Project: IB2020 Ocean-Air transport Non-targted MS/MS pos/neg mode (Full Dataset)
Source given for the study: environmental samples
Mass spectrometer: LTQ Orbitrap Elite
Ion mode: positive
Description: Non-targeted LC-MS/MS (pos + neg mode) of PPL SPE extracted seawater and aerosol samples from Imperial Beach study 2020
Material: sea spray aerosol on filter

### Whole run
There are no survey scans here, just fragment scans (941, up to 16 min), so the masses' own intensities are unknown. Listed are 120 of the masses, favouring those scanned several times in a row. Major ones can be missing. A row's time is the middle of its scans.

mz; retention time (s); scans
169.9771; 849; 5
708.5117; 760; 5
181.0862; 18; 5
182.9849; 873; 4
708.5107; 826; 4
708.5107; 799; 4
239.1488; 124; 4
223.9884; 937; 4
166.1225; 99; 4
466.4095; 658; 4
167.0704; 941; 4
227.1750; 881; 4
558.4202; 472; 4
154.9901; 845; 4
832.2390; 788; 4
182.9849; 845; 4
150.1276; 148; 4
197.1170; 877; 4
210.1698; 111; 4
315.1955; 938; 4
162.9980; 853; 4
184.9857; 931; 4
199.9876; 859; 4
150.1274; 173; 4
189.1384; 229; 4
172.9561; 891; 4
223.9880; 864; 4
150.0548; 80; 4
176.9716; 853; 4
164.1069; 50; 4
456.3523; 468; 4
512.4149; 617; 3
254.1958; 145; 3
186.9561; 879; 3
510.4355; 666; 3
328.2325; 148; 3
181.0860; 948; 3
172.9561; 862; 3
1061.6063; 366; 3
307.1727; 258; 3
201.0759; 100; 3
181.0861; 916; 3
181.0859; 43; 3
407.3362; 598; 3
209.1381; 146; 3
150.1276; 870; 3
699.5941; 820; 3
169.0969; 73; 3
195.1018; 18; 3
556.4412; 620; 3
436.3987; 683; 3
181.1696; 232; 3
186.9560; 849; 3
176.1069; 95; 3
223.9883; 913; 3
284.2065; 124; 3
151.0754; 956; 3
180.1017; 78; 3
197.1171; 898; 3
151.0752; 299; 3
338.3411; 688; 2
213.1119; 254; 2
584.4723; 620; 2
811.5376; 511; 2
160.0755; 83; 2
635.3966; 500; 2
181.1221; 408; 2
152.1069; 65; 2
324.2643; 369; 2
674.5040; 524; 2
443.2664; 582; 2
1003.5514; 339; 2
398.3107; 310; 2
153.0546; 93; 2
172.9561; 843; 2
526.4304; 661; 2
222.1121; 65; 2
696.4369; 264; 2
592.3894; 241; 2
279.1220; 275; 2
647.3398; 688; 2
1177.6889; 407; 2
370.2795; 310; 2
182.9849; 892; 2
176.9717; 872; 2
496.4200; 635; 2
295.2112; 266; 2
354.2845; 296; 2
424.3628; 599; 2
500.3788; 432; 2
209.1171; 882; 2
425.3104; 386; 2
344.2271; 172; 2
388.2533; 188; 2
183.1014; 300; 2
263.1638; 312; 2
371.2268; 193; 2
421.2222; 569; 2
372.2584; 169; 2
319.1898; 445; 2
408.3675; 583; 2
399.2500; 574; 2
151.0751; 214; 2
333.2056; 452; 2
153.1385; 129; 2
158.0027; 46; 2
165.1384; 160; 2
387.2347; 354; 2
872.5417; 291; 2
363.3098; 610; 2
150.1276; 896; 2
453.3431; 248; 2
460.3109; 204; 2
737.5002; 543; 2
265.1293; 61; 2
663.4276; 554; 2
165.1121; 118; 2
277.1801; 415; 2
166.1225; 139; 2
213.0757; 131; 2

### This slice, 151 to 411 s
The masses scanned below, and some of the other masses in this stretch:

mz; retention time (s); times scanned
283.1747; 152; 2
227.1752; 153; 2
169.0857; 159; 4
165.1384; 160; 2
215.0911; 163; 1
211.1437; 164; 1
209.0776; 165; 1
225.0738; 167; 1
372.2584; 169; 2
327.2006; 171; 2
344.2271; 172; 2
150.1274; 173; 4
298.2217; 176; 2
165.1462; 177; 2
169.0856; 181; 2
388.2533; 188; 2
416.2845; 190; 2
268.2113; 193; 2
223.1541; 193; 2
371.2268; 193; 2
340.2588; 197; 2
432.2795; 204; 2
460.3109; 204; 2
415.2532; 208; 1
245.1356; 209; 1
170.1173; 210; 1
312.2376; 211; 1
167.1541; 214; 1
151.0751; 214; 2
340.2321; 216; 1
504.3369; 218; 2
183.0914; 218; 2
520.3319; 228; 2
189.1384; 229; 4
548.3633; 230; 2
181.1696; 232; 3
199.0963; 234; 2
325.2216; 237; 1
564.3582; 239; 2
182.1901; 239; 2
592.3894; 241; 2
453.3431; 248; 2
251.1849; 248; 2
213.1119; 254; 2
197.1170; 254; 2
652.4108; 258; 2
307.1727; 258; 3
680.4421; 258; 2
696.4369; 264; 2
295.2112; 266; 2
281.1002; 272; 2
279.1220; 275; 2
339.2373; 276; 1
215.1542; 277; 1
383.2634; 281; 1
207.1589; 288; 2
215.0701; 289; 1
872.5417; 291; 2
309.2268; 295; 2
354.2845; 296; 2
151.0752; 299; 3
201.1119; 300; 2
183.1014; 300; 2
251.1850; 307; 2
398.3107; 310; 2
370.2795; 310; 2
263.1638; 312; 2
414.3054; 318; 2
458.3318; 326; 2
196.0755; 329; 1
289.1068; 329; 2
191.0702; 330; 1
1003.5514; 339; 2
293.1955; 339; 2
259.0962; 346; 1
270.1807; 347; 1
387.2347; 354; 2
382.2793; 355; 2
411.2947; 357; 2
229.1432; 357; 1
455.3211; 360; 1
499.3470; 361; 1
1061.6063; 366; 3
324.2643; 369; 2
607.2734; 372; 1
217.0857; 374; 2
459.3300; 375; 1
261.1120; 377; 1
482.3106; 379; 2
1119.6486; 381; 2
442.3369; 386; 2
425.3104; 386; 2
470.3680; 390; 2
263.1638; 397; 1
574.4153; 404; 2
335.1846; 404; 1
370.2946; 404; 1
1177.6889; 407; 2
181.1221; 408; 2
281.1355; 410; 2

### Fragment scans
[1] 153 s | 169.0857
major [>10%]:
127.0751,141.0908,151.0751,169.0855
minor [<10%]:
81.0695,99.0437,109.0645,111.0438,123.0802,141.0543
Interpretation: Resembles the [M+H]+ spectrum of a known compound (O=C1CCc2ccc(O)cc2O1, m/z 165.0546); the precursor differs by +H4. Ion C9H13O3+, neutral C9H12O3. The scaffold is a hypothesis.
Assigned peaks:
- m/z 169.0855 C9H13O3+ precursor
- m/z 151.0751 C9H11O2+ (H2O lost)
- m/z 141.0908 C8H13O2+ (CO lost)
- m/z 127.0751 C7H11O2+ (C2H2O lost)
- m/z 123.0802 C8H11O+ (CH2O2 lost)

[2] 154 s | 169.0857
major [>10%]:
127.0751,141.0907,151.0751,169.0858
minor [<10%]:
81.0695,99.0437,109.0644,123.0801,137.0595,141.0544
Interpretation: C9H13O3+; most likely C9H12O3 as [M+H]+. No structure assigned.
Ranked candidates for C9H12O3 [M+H]+:
- 3-methyl-4,7-dioxooct-2-enal, CC(=O)CCC(=O)C(C)=CC=O: 0.06
- 3-acetyl-4-methylhex-3-ene-2,5-dione, CC(=O)C(C)=C(C(C)=O)C(C)=O: 0.05
- 4-acetylhept-3-ene-2,6-dione, CC(=O)C=C(CC(C)=O)C(C)=O: 0.04
- CC(=O)C1=C(C)OC2OCCC12: 0.04
- not listed: 0.81
Assigned peaks:
- m/z 169.0858 C9H13O3+ precursor
- m/z 151.0751 C9H11O2+ (H2O lost)
- m/z 141.0907 C8H13O2+ (CO lost)
- m/z 127.0751 C7H11O2+ (C2H2O lost)
- m/z 123.0801 C8H11O+ (CH2O2 lost)
- m/z 109.0644 C7H9O+ (C2H4O2 lost)
- m/z 99.0437 C5H7O2+ (C4H6O lost)

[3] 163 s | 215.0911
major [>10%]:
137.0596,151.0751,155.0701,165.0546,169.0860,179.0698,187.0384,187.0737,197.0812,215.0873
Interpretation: C10H15O5+; most likely C10H14O5 as [M+H]+. No structure assigned.
Assigned peaks:
- m/z 197.0812 C10H13O4+ (H2O lost)
- m/z 179.0698 C10H11O3+ (2 H2O lost)
- m/z 169.0860 C9H13O3+ (CH2O2 lost)
- m/z 165.0546 C9H9O3+
- m/z 155.0701 C8H11O3+ (C2H4O2 lost)
- m/z 151.0751 C9H11O2+ (CH2O2 + H2O lost)
- m/z 137.0596 C8H9O2+ (C2H6O3 lost)

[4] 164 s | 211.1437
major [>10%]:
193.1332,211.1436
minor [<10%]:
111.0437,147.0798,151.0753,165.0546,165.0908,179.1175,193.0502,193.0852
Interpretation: Composition C11H19N2O2+; not identified further.
Assigned peaks:
- m/z 211.1436 C11H19N2O2+ precursor
- m/z 193.1332 C11H17N2O+ (H2O lost)
- m/z 179.1175 C10H15N2O+ (CH4O lost)
- m/z 165.0908 C10H13O2+ (CH6N2 lost)
- m/z 151.0753 C9H11O2+ (C2H8N2 lost)
- m/z 147.0798 C10H11O+
- m/z 111.0437 C6H7O2+ (C5H12N2 lost)

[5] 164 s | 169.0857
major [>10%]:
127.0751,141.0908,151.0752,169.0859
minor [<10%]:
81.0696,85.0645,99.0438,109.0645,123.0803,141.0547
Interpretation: Composition C9H13O3+; not identified further.
Assigned peaks:
- m/z 169.0859 C9H13O3+ precursor
- m/z 151.0752 C9H11O2+ (H2O lost)
- m/z 141.0908 C8H13O2+ (CO lost)
- m/z 127.0751 C7H11O2+ (C2H2O lost)
- m/z 123.0803 C8H11O+ (CH2O2 lost)
- m/z 109.0645 C7H9O+ (C2H4O2 lost)
- m/z 99.0438 C5H7O2+ (C4H6O lost)

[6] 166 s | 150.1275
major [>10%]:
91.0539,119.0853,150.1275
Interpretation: Composition C10H16N+; not identified further. Likely class: Benzene and substituted derivatives.
Assigned peaks:
- m/z 150.1275 C10H16N+ precursor
- m/z 119.0853 C9H11+ (CH5N lost)
- m/z 91.0539 C7H7+ (C3H9N lost)

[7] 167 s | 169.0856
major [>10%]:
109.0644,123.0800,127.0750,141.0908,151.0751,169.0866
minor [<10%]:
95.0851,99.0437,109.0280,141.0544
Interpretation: Composition C9H13O3+; not identified further.
Assigned peaks:
- m/z 169.0866 C9H13O3+ precursor
- m/z 151.0751 C9H11O2+ (H2O lost)
- m/z 141.0908 C8H13O2+ (CO lost)
- m/z 141.0544 C7H9O3+ (C2H4 lost)
- m/z 127.0750 C7H11O2+ (C2H2O lost)
- m/z 123.0800 C8H11O+ (CH2O2 lost)
- m/z 109.0644 C7H9O+ (C2H4O2 lost)
- m/z 109.0280 C6H5O2+ (C3H8O lost)
- m/z 99.0437 C5H7O2+ (C4H6O lost)
- m/z 95.0851 C7H11+ (C2H2O3 lost)

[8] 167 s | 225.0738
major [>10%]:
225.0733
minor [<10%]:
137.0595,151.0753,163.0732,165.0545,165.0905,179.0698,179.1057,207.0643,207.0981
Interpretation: Losses from the precursor: H2O to 207.0643. By mass alone: 165.0905 C10H13O2+, 151.0753 C9H11O2+, 137.0595 C8H9O2+.

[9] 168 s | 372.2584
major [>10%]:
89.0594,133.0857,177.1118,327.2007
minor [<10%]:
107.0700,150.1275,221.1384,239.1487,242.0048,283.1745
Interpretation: C16H38NO8+; most likely C16H34O8 as [M+NH4]+. No structure assigned.
Ranked candidates for C16H34O8 [M+NH4]+:
- CCOCCOCCOCCOCCOCCOCCOCCO: 0.20
- not listed: 0.80
Assigned peaks:
- m/z 327.2007 C14H31O8+ (C2H7N lost)
- m/z 283.1745 C12H27O7+ (C4H11NO lost)
- m/z 239.1487 C10H23O6+ (C6H15NO2 lost)
- m/z 177.1118 C8H17O4+
- m/z 150.1275 C10H16N+
- m/z 133.0857 C6H13O3+
- m/z 107.0700 C4H11O3+
- m/z 89.0594 C4H9O2+

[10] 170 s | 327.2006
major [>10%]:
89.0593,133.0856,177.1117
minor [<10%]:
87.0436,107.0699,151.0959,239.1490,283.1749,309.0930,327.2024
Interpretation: Composition C14H31O8+; not identified further.
Assigned peaks:
- m/z 327.2024 C14H31O8+ precursor
- m/z 177.1117 C8H17O4+ (C6H14O4 lost)
- m/z 133.0856 C6H13O3+ (C8H18O5 lost)
- m/z 107.0699 C4H11O3+
- m/z 89.0593 C4H9O2+

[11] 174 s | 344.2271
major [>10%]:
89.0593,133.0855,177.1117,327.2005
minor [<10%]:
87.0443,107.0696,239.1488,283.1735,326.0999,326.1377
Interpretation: C14H30O8, seen as [M+NH4]+; assigned to heptaethylene glycol, OCCOCCOCCOCCOCCOCCOCCO. Likely class: Organooxygen compounds.
Ranked candidates for C14H30O8 [M+NH4]+:
- heptaethylene glycol, OCCOCCOCCOCCOCCOCCOCCO: 0.94
- not listed: 0.06
Assigned peaks:
- m/z 327.2005 C14H31O8+ (NH3 lost)
- m/z 283.1735 C12H27O7+ (*OCCOCCOCCOCCOCCOCCO)
- m/z 239.1488 C10H23O6+ (*OCCOCCOCCOCCOCCO)
- m/z 177.1117 C8H17O4+ (*CCOCCOCCOCCO)
- m/z 133.0855 C6H13O3+ (*CCOCCOCCO)
- m/z 107.0696 C4H11O3+ (*OCCOCCO)
- m/z 89.0593 C4H9O2+ (*CCOCCO)

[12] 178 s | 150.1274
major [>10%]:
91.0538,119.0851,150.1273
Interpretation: Composition C10H16N+; not identified further. Likely class: Benzene and substituted derivatives.
Assigned peaks:
- m/z 150.1273 C10H16N+ precursor
- m/z 119.0851 C9H11+ (CH5N lost)
- m/z 91.0538 C7H7+ (C3H9N lost)

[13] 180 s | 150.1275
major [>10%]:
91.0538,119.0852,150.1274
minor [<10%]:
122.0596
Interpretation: Composition C10H16N+; not identified further. Likely class: Benzene and substituted derivatives.
Assigned peaks:
- m/z 150.1274 C10H16N+ precursor
- m/z 119.0852 C9H11+ (CH5N lost)
- m/z 91.0538 C7H7+ (C3H9N lost)

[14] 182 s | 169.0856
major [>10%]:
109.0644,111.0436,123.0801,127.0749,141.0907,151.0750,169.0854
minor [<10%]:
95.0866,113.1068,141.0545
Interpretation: C9H13O3+; most likely C9H12O3 as [M+H]+. No structure assigned.
Ranked candidates for C9H12O3 [M+H]+:
- 3-methyl-2-(3-oxobutyl)-2H-furan-5-one, CC(=O)CCC1OC(=O)C=C1C: 0.13
- 3,5-dimethyl-5-(2-oxopropyl)furan-2-one, CC(=O)CC1(C)C=C(C)C(=O)O1: 0.04
- 8-oxaspiro[4.5]decane-7,9-dione, O=C1CC2(CCCC2)CC(=O)O1: 0.03
- not listed: 0.80
Assigned peaks:
- m/z 169.0854 C9H13O3+ precursor
- m/z 151.0750 C9H11O2+ (H2O lost)
- m/z 141.0907 C8H13O2+ (CO lost)
- m/z 141.0545 C7H9O3+ (C2H4 lost)
- m/z 127.0749 C7H11O2+ (C2H2O lost)
- m/z 123.0801 C8H11O+ (CH2O2 lost)
- m/z 111.0436 C6H7O2+ (C3H6O lost)
- m/z 109.0644 C7H9O+ (C2H4O2 lost)

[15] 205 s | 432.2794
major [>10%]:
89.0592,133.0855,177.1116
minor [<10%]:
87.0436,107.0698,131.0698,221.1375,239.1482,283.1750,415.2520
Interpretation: Likely Nonaethylene glycol, OCCOCCOCCOCCOCCOCCOCCOCCOCCO (C18H38O10, [M+NH4]+). Likely class: Organooxygen compounds.
Ranked candidates for C18H38O10 [M+NH4]+:
- Nonaethylene glycol, OCCOCCOCCOCCOCCOCCOCCOCCOCCO: 0.88
- not listed: 0.12
Assigned peaks:
- m/z 415.2520 C18H39O10+ (NH3 lost)
- m/z 177.1116 C8H17O4+ (*CCOCCOCCOCCO)
- m/z 133.0855 C6H13O3+ (*CCOCCOCCO)
- m/z 107.0698 C4H11O3+ (*OCCOCCO)
- m/z 89.0592 C4H9O2+ (*CCOCCO)
- m/z 87.0436 C4H7O2+

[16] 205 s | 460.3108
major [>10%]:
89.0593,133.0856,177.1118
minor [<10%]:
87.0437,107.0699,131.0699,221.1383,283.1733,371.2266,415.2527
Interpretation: Tentatively PEG-10EO, CCOCCOCCOCCOCCOCCOCCOCCOCCOCCO (C20H42O10, [M+NH4]+). Likely class: Organooxygen compounds.
Ranked candidates for C20H42O10 [M+NH4]+:
- PEG-10EO, CCOCCOCCOCCOCCOCCOCCOCCOCCOCCO: 0.54
- not listed: 0.46
Assigned peaks:
- m/z 415.2527 C18H39O10+ (C2H7N lost)
- m/z 221.1383 C10H21O5+
- m/z 177.1118 C8H17O4+
- m/z 133.0856 C6H13O3+
- m/z 131.0699 C6H11O3+
- m/z 107.0699 C4H11O3+
- m/z 89.0593 C4H9O2+
- m/z 87.0437 C4H7O2+

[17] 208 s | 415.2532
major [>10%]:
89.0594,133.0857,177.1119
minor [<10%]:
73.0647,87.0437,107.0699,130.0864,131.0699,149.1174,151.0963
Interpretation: Appears at about the same time as scan 15, and the two masses fit one molecule, C18H38O10, as [M+NH4]+ there and [M+H]+ here. Tentatively Nonaethylene glycol, OCCOCCOCCOCCOCCOCCOCCOCCOCCO (C18H38O10, [M+H]+).
Ranked candidates for C18H38O10 [M+H]+:
- Nonaethylene glycol, OCCOCCOCCOCCOCCOCCOCCOCCOCCO: 0.59
- not listed: 0.41
Assigned peaks:
- m/z 177.1119 C8H17O4+
- m/z 133.0857 C6H13O3+
- m/z 107.0699 C4H11O3+
- m/z 89.0594 C4H9O2+
- m/z 87.0437 C4H7O2+

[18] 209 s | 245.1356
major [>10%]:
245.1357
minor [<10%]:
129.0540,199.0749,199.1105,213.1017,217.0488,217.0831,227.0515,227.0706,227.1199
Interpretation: Composition C10H22NaO5+; not identified further. Another ion of the same compound would help confirm this.

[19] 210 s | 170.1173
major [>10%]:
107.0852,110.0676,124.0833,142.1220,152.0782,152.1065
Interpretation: C9H16NO2+; most likely C9H15NO2 as [M+H]+. No structure assigned.
Assigned peaks:
- m/z 152.1065 C9H14NO+ (H2O lost)
- m/z 142.1220 C8H16NO+ (CO lost)
- m/z 107.0852 C8H11+ (CH5NO2 lost)

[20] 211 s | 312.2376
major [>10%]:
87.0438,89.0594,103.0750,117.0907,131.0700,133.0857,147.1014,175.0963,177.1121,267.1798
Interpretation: C14H34NO6+; most likely C14H30O6 as [M+NH4]+. No structure assigned.
Assigned peaks:
- m/z 267.1798 C12H27O6+ (C2H7N lost)
- m/z 147.1014 C7H15O3+
- m/z 133.0857 C6H13O3+
- m/z 131.0700 C6H11O3+
- m/z 117.0907 C6H13O2+
- m/z 103.0750 C5H11O2+
- m/z 89.0594 C4H9O2+
- m/z 87.0438 C4H7O2+

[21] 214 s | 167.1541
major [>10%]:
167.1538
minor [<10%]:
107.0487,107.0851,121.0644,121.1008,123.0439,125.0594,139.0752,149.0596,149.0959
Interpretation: Composition C10H19N2+; not identified further. A better scan would help confirm this.

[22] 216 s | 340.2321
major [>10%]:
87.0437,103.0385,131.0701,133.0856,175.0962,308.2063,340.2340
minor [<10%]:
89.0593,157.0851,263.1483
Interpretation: Ion formula probably C15H34NO7+. A better scan would help confirm this.
Assigned peaks:
- m/z 340.2340 C15H34NO7+ precursor
- m/z 308.2063 C14H30NO6+ (CH4O lost)
- m/z 263.1483 C12H23O6+
- m/z 175.0962 C8H15O4+
- m/z 157.0851 C8H13O3+
- m/z 133.0856 C6H13O3+
- m/z 131.0701 C6H11O3+
- m/z 103.0385 C4H7O3+
- m/z 89.0593 C4H9O2+
- m/z 87.0437 C4H7O2+

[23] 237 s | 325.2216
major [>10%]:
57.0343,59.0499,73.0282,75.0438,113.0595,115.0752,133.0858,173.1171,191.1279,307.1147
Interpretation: C15H33O7+; most likely C15H32O7 as [M+H]+. No structure assigned.
Ranked candidates for C15H32O7 [M+H]+:
- CC(O)COCC(COCC(C)OCC(C)O)OCC(C)O: 0.12
- CC(O)COC(C)COCC(O)COC(C)COC(C)CO: 0.05
- not listed: 0.83
Assigned peaks:
- m/z 191.1279 C9H19O4+ (C6H14O3 lost)
- m/z 173.1171 C9H17O3+
- m/z 133.0858 C6H13O3+ (C9H20O4 lost)
- m/z 115.0752 C6H11O2+
- m/z 113.0595 C6H9O2+
- m/z 75.0438 C3H7O2+
- m/z 73.0282 C3H5O2+
- m/z 59.0499 C3H7O+

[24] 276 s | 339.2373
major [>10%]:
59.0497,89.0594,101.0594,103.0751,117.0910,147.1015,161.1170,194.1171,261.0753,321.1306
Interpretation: C16H35O7+; most likely C16H34O7 as [M+H]+. No structure assigned.
Assigned peaks:
- m/z 161.1170 C8H17O3+ (C8H18O4 lost)
- m/z 147.1015 C7H15O3+ (C9H20O4 lost)
- m/z 117.0910 C6H13O2+
- m/z 103.0751 C5H11O2+
- m/z 101.0594 C5H9O2+
- m/z 89.0594 C4H9O2+
- m/z 59.0497 C3H7O+

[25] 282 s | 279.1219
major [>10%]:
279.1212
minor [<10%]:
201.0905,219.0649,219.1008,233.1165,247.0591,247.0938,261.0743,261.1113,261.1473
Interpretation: C15H19O5+ fits the precursor's mass; [M+H]+ of C15H18O5. Structure not assigned.
Assigned peaks:
- m/z 279.1212 C15H19O5+ precursor
- m/z 261.1113 C15H17O4+ (H2O lost)
- m/z 233.1165 C14H17O3+ (CH2O2 lost)
- m/z 219.1008 C13H15O3+ (C2H4O2 lost)
- m/z 219.0649 C12H11O4+ (C3H8O lost)
- m/z 201.0905 C13H13O2+ (C2H6O3 lost)

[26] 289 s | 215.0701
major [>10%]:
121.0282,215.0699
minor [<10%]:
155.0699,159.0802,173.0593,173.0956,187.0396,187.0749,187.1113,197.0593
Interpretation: Composition C13H11O3+; not identified further.
Assigned peaks:
- m/z 215.0699 C13H11O3+ precursor
- m/z 197.0593 C13H9O2+ (H2O lost)
- m/z 187.0749 C12H11O2+ (CO lost)
- m/z 173.0593 C11H9O2+ (C2H2O lost)
- m/z 159.0802 C11H11O+ (C2O2 lost)
- m/z 121.0282 C7H5O2+ (C6H6O lost)

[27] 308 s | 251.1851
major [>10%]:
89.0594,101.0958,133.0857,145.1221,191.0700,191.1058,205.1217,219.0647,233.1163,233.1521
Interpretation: [M+H]+ of C12H26O5; a weak lead is Tetraethyleneglycol monobutyl ether, CCCCOCCOCCOCCOCCO or something close to it. Likely class: Organooxygen compounds.
Ranked candidates for C12H26O5 [M+H]+:
- Tetraethyleneglycol monobutyl ether, CCCCOCCOCCOCCOCCO: 0.34
- not listed: 0.66
Assigned peaks:
- m/z 145.1221 C8H17O2+ (C4H10O3 lost)
- m/z 133.0857 C6H13O3+ (C6H14O2 lost)
- m/z 101.0958 C6H13O+ (C6H14O4 lost)
- m/z 89.0594 C4H9O2+ (C8H18O3 lost)

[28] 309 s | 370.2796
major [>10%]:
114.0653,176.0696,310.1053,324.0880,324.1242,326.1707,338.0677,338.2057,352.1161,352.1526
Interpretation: Ion formula probably C17H40NO7+. Another ion of the same compound would help confirm this.

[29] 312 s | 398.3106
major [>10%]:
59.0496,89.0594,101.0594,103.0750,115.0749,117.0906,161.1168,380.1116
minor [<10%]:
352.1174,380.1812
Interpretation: C19H44NO7+; most likely C19H40O7 as [M+NH4]+. No structure assigned. Likely class: Organooxygen compounds.
Assigned peaks:
- m/z 161.1168 C8H17O3+
- m/z 117.0906 C6H13O2+
- m/z 115.0749 C6H11O2+
- m/z 103.0750 C5H11O2+
- m/z 101.0594 C5H9O2+
- m/z 89.0594 C4H9O2+
- m/z 59.0496 C3H7O+

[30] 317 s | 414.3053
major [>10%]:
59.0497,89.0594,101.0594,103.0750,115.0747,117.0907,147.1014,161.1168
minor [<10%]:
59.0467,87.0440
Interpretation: C19H44NO8+; most likely C19H40O8 as [M+NH4]+. No structure assigned. Likely class: Organooxygen compounds.
Assigned peaks:
- m/z 161.1168 C8H17O3+
- m/z 147.1014 C7H15O3+
- m/z 117.0907 C6H13O2+
- m/z 115.0747 C6H11O2+
- m/z 103.0750 C5H11O2+
- m/z 101.0594 C5H9O2+
- m/z 89.0594 C4H9O2+
- m/z 87.0440 C4H7O2+
- m/z 59.0497 C3H7O+

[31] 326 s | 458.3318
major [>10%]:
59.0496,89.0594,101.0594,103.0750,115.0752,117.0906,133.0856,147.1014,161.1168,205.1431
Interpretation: C21H48NO9+; most likely C21H44O9 as [M+NH4]+. No structure assigned. Likely class: Organooxygen compounds.
Assigned peaks:
- m/z 205.1431 C10H21O4+
- m/z 161.1168 C8H17O3+
- m/z 147.1014 C7H15O3+
- m/z 133.0856 C6H13O3+
- m/z 117.0906 C6H13O2+
- m/z 115.0752 C6H11O2+
- m/z 103.0750 C5H11O2+
- m/z 101.0594 C5H9O2+
- m/z 89.0594 C4H9O2+
- m/z 59.0496 C3H7O+

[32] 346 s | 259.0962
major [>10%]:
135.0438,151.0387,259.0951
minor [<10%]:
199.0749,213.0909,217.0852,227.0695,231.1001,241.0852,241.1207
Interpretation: C15H15O4+; most likely C15H14O4 as [M+H]+. No structure assigned.
Ranked candidates for C15H14O4 [M+H]+:
- Isorhapontigenin, COc1cc(C=Cc2cc(O)cc(O)c2)ccc1O: 0.08
- Rhapontigenin, COc1ccc(C=Cc2cc(O)cc(O)c2)cc1O: 0.05
- not listed: 0.87
Assigned peaks:
- m/z 259.0951 C15H15O4+ precursor
- m/z 241.0852 C15H13O3+ (H2O lost)
- m/z 231.1001 C14H15O3+ (CO lost)
- m/z 227.0695 C14H11O3+ (CH4O lost)
- m/z 217.0852 C13H13O3+ (C2H2O lost)
- m/z 213.0909 C14H13O2+ (CH2O2 lost)
- m/z 199.0749 C13H11O2+ (C2H4O2 lost)
- m/z 151.0387 C8H7O3+ (C7H8O lost)
- m/z 135.0438 C8H7O2+ (C7H8O2 lost)

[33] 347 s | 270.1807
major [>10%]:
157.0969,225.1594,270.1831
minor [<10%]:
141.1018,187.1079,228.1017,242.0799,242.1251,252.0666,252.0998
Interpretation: C13H24N3O3+; most likely C13H23N3O3 as [M+H]+. No structure assigned.
Assigned peaks:
- m/z 270.1831 C13H24N3O3+ precursor
- m/z 225.1594 C12H21N2O2+ (CH3NO lost)
- m/z 157.0969 C7H13N2O2+ (C6H11NO lost)

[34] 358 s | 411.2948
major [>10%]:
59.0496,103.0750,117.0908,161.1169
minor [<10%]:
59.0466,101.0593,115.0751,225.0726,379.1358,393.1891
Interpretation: C20H43O8+; most likely C20H42O8 as [M+H]+. No structure assigned.
Assigned peaks:
- m/z 161.1169 C8H17O3+
- m/z 117.0908 C6H13O2+
- m/z 115.0751 C6H11O2+
- m/z 103.0750 C5H11O2+
- m/z 101.0593 C5H9O2+
- m/z 59.0496 C3H7O+

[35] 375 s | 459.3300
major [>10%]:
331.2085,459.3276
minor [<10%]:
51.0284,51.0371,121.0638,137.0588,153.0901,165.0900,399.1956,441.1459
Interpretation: Not annotated.

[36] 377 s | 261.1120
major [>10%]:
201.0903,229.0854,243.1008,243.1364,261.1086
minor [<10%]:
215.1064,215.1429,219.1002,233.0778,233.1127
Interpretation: Ion formula probably C15H17O4+. A better scan would help confirm this.
Assigned peaks:
- m/z 261.1086 C15H17O4+ precursor
- m/z 243.1008 C15H15O3+ (H2O lost)
- m/z 229.0854 C14H13O3+ (CH4O lost)
- m/z 219.1002 C13H15O3+ (C2H2O lost)
- m/z 215.1064 C14H15O2+ (CH2O2 lost)
- m/z 201.0903 C13H13O2+ (C2H4O2 lost)

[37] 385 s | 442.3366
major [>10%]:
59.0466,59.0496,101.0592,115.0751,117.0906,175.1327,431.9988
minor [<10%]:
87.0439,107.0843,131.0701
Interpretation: [M+NH4]+ of C21H44O8; probably PPG (7), CC(O)COC(C)COC(C)COC(C)COC(C)COC(C)COC(C)CO or a near isomer. Likely class: Organooxygen compounds.
Ranked candidates for C21H44O8 [M+NH4]+:
- PPG (7), CC(O)COC(C)COC(C)COC(C)COC(C)COC(C)COC(C)CO: 0.48
- CC(O)COCC(C)OCC(C)OCC(C)OCC(C)OCC(C)OCC(C)O: 0.06
- not listed: 0.46
Assigned peaks:
- m/z 175.1327 C9H19O3+
- m/z 131.0701 C6H11O3+
- m/z 117.0906 C6H13O2+
- m/z 115.0751 C6H11O2+
- m/z 107.0843 C8H11+
- m/z 101.0592 C5H9O2+
- m/z 87.0439 C4H7O2+
- m/z 59.0496 C3H7O+

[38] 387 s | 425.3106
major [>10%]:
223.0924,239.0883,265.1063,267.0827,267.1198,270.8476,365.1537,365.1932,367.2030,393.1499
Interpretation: Appears at about the same time as scan 37, and the two masses fit one molecule, C21H44O8, as [M+NH4]+ there and [M+H]+ here. So this ion is probably C21H45O8+.

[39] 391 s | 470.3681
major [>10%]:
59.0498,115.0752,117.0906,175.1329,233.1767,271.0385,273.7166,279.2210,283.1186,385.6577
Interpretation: C23H52NO8+; most likely C23H48O8 as [M+NH4]+. No structure assigned. A better scan would help confirm this.
Ranked candidates for C23H48O8 [M+NH4]+:
- CCOC(C)COC(C)COC(C)COC(C)COC(C)COC(C)COC(C)CO: 0.21
- CCOCC(C)OCC(C)OCC(C)OCC(C)OCC(C)OCC(C)OCC(C)O: 0.20
- not listed: 0.59
Assigned peaks:
- m/z 233.1767 C15H23NO+•
- m/z 175.1329 C9H19O3+
- m/z 117.0906 C6H13O2+
- m/z 115.0752 C6H11O2+
- m/z 59.0498 C3H7O+

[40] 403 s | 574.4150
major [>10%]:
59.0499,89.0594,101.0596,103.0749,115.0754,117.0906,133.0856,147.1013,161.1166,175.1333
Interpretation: C27H60NO11+; most likely C27H56O11 as [M+NH4]+. No structure assigned. Likely class: Organooxygen compounds.
Assigned peaks:
- m/z 175.1333 C9H19O3+
- m/z 161.1166 C8H17O3+
- m/z 147.1013 C7H15O3+
- m/z 133.0856 C6H13O3+
- m/z 117.0906 C6H13O2+
- m/z 115.0754 C6H11O2+
- m/z 103.0749 C5H11O2+
- m/z 101.0596 C5H9O2+
- m/z 89.0594 C4H9O2+
- m/z 59.0499 C3H7O+

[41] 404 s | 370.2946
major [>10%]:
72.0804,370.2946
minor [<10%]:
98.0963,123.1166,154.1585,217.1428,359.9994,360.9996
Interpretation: Composition C21H40NO4+; not identified further. Likely class: Fatty Acyls.
Assigned peaks:
- m/z 370.2946 C21H40NO4+ precursor
- m/z 217.1428 C11H21O4+ (C10H19N lost)
- m/z 154.1585 C10H20N+
- m/z 123.1166 C9H15+
- m/z 98.0963 C6H12N+
- m/z 72.0804 C4H10N+

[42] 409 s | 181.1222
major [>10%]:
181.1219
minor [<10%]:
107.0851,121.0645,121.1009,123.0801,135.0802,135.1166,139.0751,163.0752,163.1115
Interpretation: C11H17O2+; most likely C11H16O2 as [M+H]+. No structure assigned.
Ranked candidates for C11H16O2 [M+H]+:
- Dihydroactinidiolide, CC1(C)CCCC2(C)OC(=O)C=C12: 0.18
- not listed: 0.82
Assigned peaks:
- m/z 181.1219 C11H17O2+ precursor
- m/z 163.1115 C11H15O+ (H2O lost)
- m/z 139.0751 C8H11O2+ (C3H6 lost)
- m/z 135.1166 C10H15+ (CH2O2 lost)
- m/z 135.0802 C9H11O+ (C2H6O lost)
- m/z 123.0801 C8H11O+ (C3H6O lost)
- m/z 121.1009 C9H13+ (C2H4O2 lost)
- m/z 121.0645 C8H9O+ (C3H8O lost)
- m/z 107.0851 C8H11+ (C3H6O2 lost)

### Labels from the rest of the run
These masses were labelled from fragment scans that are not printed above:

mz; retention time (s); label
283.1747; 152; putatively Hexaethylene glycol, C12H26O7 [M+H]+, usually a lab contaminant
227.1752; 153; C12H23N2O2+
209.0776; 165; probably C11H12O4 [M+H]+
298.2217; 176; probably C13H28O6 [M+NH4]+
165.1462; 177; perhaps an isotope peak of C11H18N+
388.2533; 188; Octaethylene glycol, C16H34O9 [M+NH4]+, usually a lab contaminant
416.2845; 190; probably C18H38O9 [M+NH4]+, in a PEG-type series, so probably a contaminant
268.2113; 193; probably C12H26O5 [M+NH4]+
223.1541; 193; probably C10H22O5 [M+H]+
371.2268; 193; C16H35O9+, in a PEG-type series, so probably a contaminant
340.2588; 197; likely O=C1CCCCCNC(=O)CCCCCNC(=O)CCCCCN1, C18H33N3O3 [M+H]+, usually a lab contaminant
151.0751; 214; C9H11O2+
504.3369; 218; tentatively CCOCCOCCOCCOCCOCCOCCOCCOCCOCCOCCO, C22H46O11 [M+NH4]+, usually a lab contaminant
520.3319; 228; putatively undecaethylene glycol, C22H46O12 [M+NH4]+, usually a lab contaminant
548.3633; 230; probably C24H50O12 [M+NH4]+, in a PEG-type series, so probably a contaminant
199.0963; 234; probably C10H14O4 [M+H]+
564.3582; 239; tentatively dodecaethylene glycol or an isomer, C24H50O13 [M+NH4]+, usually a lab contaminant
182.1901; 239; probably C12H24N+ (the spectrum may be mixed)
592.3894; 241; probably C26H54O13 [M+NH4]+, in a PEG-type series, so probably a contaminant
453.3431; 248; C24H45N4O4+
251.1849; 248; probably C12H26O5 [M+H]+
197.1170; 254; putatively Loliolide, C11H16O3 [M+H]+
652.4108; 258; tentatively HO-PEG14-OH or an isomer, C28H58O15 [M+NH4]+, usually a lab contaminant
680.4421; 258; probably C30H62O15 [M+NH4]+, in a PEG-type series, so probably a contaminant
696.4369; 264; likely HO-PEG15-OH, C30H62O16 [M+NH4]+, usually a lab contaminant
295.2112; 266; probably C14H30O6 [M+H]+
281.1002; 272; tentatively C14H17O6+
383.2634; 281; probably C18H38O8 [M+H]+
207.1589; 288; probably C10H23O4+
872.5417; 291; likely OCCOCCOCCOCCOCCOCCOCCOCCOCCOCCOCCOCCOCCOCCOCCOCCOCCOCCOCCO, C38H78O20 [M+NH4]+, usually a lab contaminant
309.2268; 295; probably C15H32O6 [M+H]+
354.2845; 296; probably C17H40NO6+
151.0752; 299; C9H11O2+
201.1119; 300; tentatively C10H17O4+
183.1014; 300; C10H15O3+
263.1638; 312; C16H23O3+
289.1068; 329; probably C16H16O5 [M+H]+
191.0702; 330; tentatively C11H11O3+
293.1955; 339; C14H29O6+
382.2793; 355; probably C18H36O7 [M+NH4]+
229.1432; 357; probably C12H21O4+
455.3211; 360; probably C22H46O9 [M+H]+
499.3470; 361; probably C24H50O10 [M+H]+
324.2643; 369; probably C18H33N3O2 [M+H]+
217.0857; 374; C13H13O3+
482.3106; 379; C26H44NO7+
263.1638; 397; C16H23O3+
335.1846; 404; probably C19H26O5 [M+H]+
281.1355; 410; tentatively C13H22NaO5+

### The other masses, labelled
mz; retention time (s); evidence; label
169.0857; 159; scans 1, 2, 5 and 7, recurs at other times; probably C9H12O3 [M+H]+ (perhaps background, or a peak's tail)
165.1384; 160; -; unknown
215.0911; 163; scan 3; probably C10H14O5 [M+H]+
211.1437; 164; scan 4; C11H19N2O2+
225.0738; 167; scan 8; unknown
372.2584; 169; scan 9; probably C16H34O8 [M+NH4]+, in a PEG-type series, so probably a contaminant
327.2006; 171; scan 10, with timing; probably [M+H]+ of the molecule that gives 344.2271 (heptaethylene glycol), usually a lab contaminant
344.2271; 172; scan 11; heptaethylene glycol, C14H30O8 [M+NH4]+, usually a lab contaminant
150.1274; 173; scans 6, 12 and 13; C10H16N+
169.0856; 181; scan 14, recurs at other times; probably C9H12O3 [M+H]+ (perhaps background, or a peak's tail)
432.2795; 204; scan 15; likely Nonaethylene glycol, C18H38O10 [M+NH4]+, usually a lab contaminant
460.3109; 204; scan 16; tentatively PEG-10EO, C20H42O10 [M+NH4]+, usually a lab contaminant
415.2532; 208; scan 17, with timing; probably [M+H]+ of the molecule that gives 432.2795 (likely Nonaethylene glycol), usually a lab contaminant
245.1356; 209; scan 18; probably C10H22NaO5+
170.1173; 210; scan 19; probably C9H15NO2 [M+H]+
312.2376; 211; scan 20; probably C14H30O6 [M+NH4]+
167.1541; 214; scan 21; probably C10H19N2+
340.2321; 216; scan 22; tentatively C15H34NO7+
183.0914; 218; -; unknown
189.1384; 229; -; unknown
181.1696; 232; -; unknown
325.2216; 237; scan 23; probably C15H32O7 [M+H]+
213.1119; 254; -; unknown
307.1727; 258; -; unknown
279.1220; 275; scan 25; probably C15H18O5 [M+H]+
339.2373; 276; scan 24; probably C16H34O7 [M+H]+
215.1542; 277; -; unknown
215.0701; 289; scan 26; C13H11O3+
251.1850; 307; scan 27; tentatively Tetraethyleneglycol monobutyl ether or an isomer, C12H26O5 [M+H]+, usually a lab contaminant
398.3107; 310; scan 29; probably C19H40O7 [M+NH4]+
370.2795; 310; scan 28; tentatively C17H40NO7+
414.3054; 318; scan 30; probably C19H40O8 [M+NH4]+
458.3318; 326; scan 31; probably C21H44O9 [M+NH4]+
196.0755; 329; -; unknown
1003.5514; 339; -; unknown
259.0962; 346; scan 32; probably C15H14O4 [M+H]+
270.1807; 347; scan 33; probably C13H23N3O3 [M+H]+
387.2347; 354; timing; probably [M+Na]+ of the molecule that gives 382.2793 (C18H36O7)
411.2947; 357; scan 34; probably C20H42O8 [M+H]+
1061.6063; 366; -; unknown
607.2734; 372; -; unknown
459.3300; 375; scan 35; unknown
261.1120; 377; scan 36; tentatively C15H17O4+
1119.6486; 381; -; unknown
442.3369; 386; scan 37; likely PPG (7) or an isomer, C21H44O8 [M+NH4]+, usually a lab contaminant
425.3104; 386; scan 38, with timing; probably [M+H]+ of the molecule that gives 442.3369 (likely PPG (7) or an isomer), usually a lab contaminant
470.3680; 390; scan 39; probably C23H48O8 [M+NH4]+
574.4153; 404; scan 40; probably C27H56O11 [M+NH4]+
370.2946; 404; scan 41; C21H40NO4+
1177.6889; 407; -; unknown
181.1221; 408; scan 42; probably C11H16O2 [M+H]+

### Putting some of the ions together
- At 172 s, 2 masses probably come from one molecule, heptaethylene glycol (C14H30O8), usually a lab contaminant: 344.2271 [M+NH4]+ and 327.2006 [M+H]+.
- At 204 s, 2 masses probably come from one molecule, likely Nonaethylene glycol (C18H38O10), usually a lab contaminant: 432.2795 [M+NH4]+ and 415.2532 [M+H]+.
- At 355 s, 2 masses probably come from one molecule, C18H36O7: 382.2793 [M+NH4]+ and 387.2347 [M+Na]+.
- At 386 s, 2 masses probably come from one molecule, likely PPG (7) or an isomer (C21H44O8), usually a lab contaminant: 442.3369 [M+NH4]+ and 425.3104 [M+H]+.